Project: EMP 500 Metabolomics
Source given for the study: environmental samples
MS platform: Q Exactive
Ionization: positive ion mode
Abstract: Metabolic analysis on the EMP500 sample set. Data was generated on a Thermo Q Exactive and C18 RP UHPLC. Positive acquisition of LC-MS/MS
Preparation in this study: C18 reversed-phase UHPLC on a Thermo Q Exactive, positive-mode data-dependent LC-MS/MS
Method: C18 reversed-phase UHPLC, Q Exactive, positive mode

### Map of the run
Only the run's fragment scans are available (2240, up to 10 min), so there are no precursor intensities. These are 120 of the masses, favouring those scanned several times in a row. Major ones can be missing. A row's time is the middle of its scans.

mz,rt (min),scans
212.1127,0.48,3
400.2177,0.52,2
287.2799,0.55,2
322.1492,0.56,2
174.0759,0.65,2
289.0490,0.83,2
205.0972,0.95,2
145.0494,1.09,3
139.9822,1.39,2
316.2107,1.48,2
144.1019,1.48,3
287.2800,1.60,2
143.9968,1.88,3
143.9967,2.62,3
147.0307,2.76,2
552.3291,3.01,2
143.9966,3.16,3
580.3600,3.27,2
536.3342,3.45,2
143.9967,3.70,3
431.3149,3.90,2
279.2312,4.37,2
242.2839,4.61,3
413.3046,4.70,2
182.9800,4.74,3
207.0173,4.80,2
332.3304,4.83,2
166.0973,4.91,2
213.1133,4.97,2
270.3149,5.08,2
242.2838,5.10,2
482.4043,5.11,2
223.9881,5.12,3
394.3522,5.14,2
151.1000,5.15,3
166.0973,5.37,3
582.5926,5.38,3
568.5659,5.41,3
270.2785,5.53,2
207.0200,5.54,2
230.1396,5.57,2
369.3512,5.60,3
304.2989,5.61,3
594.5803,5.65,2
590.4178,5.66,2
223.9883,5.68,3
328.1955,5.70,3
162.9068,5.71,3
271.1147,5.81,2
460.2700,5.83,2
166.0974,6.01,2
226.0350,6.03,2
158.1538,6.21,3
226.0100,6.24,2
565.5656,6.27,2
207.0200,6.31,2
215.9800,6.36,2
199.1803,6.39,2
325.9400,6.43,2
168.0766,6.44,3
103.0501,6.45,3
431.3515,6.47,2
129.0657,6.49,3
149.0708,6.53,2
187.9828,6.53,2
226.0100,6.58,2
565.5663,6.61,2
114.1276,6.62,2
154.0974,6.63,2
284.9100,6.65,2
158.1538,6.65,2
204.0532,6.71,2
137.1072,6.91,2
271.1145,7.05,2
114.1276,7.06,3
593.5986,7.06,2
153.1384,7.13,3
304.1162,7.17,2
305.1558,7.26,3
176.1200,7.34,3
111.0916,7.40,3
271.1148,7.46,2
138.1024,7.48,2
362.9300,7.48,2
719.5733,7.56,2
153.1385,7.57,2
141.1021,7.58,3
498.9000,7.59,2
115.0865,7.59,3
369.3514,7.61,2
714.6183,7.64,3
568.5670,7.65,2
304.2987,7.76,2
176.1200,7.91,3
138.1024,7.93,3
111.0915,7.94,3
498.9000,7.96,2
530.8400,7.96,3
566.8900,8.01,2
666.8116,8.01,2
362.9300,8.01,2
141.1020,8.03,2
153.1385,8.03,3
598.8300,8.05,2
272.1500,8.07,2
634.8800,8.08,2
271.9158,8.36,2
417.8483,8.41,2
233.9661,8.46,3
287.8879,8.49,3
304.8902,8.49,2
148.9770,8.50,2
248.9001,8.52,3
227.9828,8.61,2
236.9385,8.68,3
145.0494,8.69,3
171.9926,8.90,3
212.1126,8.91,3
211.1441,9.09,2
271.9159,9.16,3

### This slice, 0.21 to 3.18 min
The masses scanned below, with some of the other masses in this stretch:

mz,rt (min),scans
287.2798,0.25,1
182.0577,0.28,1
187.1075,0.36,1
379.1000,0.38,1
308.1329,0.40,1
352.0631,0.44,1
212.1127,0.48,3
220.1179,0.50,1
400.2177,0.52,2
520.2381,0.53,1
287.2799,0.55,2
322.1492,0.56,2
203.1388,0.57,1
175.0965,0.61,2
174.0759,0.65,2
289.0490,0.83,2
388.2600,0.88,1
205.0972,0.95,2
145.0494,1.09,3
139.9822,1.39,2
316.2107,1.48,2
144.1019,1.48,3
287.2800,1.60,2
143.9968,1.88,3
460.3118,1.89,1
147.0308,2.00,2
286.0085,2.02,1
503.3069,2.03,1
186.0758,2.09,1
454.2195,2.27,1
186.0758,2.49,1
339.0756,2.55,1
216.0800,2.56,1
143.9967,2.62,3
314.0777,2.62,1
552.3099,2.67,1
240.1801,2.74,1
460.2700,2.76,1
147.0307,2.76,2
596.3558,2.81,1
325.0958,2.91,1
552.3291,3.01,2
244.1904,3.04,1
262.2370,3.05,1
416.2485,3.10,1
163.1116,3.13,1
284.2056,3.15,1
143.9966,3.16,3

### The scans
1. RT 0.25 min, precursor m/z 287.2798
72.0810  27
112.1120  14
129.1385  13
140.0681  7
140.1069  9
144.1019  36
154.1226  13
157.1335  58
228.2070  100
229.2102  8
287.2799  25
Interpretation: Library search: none. Formula: undetermined. Losses from the precursor: C3H9N to 228.2070. Fragments with one fitting formula: 157.1335 C8H17N2O+, 129.1385 C7H17N2+, 112.1120 C7H14N+, 72.0810 C4H10N+.

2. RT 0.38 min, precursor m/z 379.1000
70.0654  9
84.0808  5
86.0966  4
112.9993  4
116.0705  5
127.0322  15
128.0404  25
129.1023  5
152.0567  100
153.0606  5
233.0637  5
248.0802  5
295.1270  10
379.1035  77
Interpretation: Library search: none. Formula: undetermined. Fragments with one fitting formula: 84.0808 C5H10N+, 70.0654 C4H8N+.

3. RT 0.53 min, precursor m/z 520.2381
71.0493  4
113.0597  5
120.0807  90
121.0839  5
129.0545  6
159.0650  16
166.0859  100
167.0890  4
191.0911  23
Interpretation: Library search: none. Ranked ion formulas (unconfirmed): C23H38NO12+ 0.89. The first would be C23H34O12 as [M+NH4]+. Assuming C23H38NO12+: fragments: 191.0911 C8H15O5+, 166.0859 C9H12NO2+, 159.0650 C7H11O4+, 129.0545 C6H9O3+, 113.0597 C6H9O2+, 71.0493 C4H7O+.

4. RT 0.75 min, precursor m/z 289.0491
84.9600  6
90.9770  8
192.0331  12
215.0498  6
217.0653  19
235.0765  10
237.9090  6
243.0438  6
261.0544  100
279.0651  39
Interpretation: C10H13N2O6S+; most likely C10H12N2O6S as [M+H]+. No structure assigned. A better scan would help confirm this. (p = 0.73).
Peak assignments: 192.0331 C6H10NO4S+; 243.0438 C9H11N2O4S+; 261.0544 C9H13N2O5S+

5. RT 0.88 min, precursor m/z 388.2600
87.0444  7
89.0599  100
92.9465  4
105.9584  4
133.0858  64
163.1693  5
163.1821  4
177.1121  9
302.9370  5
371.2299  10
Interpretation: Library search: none. Ranked ion formulas (unconfirmed): C20H39NO4P+ 0.15. Fragments with one fitting formula: 89.0599 C4H9O2+, 87.0444 C4H7O2+. Often a marker: 89.0599 (polyethylene glycol unit); isomers are possible.

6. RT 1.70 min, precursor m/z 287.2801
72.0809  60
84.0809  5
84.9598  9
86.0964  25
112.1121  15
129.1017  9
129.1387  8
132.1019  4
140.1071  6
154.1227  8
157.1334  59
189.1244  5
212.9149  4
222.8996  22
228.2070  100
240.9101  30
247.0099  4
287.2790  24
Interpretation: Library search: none. Ranked ion formulas (unconfirmed): C15H35N4O+ 0.11. Losses from the precursor: C3H9N to 228.2070. Fragments with one fitting formula: 129.1387 C7H17N2+, 112.1121 C7H14N+, 86.0964 C5H12N+, 84.0809 C5H10N+, 72.0809 C4H10N+. Often a marker: 86.0964 (leucine or isoleucine immonium); isomers are possible.

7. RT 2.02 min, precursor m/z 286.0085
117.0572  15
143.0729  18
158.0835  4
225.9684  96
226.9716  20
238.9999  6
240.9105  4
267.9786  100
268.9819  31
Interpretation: Reads as inorganic or metal-containing ion. (p = 0.80)

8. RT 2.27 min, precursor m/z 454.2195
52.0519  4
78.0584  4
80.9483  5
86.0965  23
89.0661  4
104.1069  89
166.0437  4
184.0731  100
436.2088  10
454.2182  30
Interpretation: A weak lead: LPC 11:2;O2, C19H36NO9P, [M+H]+. (p = 0.72).
Peak assignments: 86.0965 C5H12N+; 104.1069 C5H14NO+; 184.0731 C5H15NO4P+; 436.2088 C19H35NO8P+; 454.2182 C19H37NO9P+ (precursor)

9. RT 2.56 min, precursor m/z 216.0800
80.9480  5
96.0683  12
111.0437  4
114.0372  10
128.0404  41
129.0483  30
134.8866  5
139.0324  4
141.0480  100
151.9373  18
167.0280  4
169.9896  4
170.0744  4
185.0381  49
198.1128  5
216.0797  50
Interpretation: Tentatively Ovothiol B, CNC(Cc1c(S)ncn1C)C(=O)O (C8H13N3O2S, [M+H]+). (p = 0.66). Likely class: Carboxylic acids and derivatives.
Peak assignments: 111.0437 C6H7O2+; 114.0372 C5H8NS+; 129.0483 C5H9N2S+; 139.0324 C6H7N2S+; 141.0480 C6H9N2S+; 167.0280 C7H7N2OS+; 170.0744 C7H12N3S+; 185.0381 C7H9N2O2S+; 216.0797 C8H14N3O2S+ (precursor)
Chance of each structure for C8H13N3O2S [M+H]+: Ovothiol B, CNC(Cc1c(S)ncn1C)C(=O)O, p=66%; not listed, p=34%

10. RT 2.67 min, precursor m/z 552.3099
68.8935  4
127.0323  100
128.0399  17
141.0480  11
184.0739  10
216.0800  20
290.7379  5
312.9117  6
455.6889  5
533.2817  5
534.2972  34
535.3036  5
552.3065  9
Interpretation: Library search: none. Ranked ion formulas (unconfirmed): C28H46N3O6S+ 0.38.

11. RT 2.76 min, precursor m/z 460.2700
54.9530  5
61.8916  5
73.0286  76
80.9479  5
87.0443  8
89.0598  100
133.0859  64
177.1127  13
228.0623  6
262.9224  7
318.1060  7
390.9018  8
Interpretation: Tentative composition C23H42NO6S+. A better scan would help confirm this. (p = 0.66).
Peak assignments: 73.0286 C3H5O2+; 87.0443 C4H7O2+

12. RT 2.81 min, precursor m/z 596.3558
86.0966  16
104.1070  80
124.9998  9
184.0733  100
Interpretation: Probably PC 20:1;O2, C28H54NO10P, as [M+H]+. (p = 0.81).
Peak assignments: 86.0966 C5H12N+; 104.1070 C5H14NO+; 124.9998 C2H6O4P+; 184.0733 C5H15NO4P+

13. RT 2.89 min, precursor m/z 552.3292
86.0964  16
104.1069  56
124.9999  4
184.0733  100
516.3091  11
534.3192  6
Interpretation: A weak lead: LPC 18:2;O2, C26H50NO9P, [M+H]+. (p = 0.91).
Peak assignments: 86.0964 C5H12N+; 104.1069 C5H14NO+; 124.9999 C2H6O4P+; 184.0733 C5H15NO4P+; 516.3091 C26H47NO7P+; 534.3192 C26H49NO8P+

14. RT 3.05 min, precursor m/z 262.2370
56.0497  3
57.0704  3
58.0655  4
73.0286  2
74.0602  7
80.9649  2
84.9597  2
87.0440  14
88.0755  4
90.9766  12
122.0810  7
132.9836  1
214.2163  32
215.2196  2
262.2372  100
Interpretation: The ion is C14H32NO3+. (p = 0.94).
Peak assignments: 56.0497 C3H6N+; 57.0704 C4H9+; 58.0655 C3H8N+; 73.0286 C3H5O2+; 74.0602 C3H8NO+; 87.0440 C4H7O2+; 88.0755 C4H10NO+; 122.0810 C4H12NO3+; 214.2163 C13H28NO+; 262.2372 C14H32NO3+ (precursor)
Chance of each structure for C14H32NO3 [M]+: CCCCCCCCCC[N+](O)(CCO)CCO (in silico), p=15%; not listed, p=85%

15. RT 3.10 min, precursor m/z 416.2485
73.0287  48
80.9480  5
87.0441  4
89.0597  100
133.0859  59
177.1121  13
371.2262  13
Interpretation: C17H38NO10+; most likely C17H34O10 as [M+NH4]+. No structure assigned. (p = 0.90).
Peak assignments: 73.0287 C3H5O2+; 87.0441 C4H7O2+; 89.0597 C4H9O2+; 133.0859 C6H13O3+; 177.1121 C8H17O4+; 371.2262 C16H35O9+
Chance of each structure for C17H34O10 [M+NH4]+: O=COCCOCCOCCOCCOCCOCCOCCOCCO (in silico), p=21%; not listed, p=79%

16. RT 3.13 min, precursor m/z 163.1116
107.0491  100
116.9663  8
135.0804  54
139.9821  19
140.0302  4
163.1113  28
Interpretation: The ion is C11H15O+. Possibly formed in the source. (p = 0.95).
Peak assignments: 107.0491 C7H7O+; 135.0804 C9H11O+; 163.1113 C11H15O+ (precursor)

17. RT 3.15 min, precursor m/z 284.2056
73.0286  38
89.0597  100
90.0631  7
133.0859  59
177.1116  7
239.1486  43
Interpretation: C12H30NO6+; most likely C12H26O6 as [M+NH4]+. No structure assigned. (p = 0.92).
Peak assignments: 73.0286 C3H5O2+; 89.0597 C4H9O2+; 133.0859 C6H13O3+; 239.1486 C10H23O6+
Chance of each structure for C12H26O6 [M+NH4]+: 3,6,9,12,15-Pentaoxaheptadecan-1-ol, CCOCCOCCOCCOCCOCCO, p=54%; not listed, p=46%

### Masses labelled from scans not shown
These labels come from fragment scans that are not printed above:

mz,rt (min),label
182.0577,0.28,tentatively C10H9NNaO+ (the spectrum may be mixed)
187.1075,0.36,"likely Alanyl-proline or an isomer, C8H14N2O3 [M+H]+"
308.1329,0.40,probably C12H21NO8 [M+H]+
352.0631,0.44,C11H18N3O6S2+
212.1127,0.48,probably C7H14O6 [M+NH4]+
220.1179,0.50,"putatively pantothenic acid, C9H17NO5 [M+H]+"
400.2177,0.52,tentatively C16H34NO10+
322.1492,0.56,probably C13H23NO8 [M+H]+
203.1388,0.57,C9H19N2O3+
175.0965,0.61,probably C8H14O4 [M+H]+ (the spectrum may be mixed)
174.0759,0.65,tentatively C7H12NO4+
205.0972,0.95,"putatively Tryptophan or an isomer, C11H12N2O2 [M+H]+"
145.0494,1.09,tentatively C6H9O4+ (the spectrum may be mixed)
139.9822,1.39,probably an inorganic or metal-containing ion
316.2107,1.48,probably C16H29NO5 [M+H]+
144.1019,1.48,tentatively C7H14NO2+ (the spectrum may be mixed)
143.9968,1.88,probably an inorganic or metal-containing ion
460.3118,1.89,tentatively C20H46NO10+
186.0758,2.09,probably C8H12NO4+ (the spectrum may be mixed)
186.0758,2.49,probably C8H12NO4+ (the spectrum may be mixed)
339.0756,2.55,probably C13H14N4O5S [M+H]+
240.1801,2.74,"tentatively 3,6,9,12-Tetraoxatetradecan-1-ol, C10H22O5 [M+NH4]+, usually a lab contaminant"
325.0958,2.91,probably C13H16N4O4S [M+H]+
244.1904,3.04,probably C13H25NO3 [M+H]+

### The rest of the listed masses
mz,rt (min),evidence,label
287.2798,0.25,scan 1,unknown
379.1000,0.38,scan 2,unknown
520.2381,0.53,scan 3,unknown
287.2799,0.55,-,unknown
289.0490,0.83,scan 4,probably C10H12N2O6S [M+H]+
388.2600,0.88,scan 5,unknown
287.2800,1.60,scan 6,unknown
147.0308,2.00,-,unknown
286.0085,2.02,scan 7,probably an inorganic or metal-containing ion
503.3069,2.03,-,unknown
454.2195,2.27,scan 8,"tentatively LPC 11:2;O2, C19H36NO9P [M+H]+"
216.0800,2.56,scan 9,"tentatively Ovothiol B, C8H13N3O2S [M+H]+"
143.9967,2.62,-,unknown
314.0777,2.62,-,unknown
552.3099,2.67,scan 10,unknown
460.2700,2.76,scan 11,tentatively C23H42NO6S+
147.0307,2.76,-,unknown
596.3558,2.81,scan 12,"likely PC 20:1;O2, C28H54NO10P [M+H]+"
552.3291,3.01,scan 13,"tentatively LPC 18:2;O2, C26H50NO9P [M+H]+"
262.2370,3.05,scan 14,C14H32NO3+
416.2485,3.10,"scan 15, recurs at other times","probably C17H34O10 [M+NH4]+ (perhaps background, or a peak's tail)"
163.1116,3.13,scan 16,C11H15O+
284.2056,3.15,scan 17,probably C12H26O6 [M+NH4]+
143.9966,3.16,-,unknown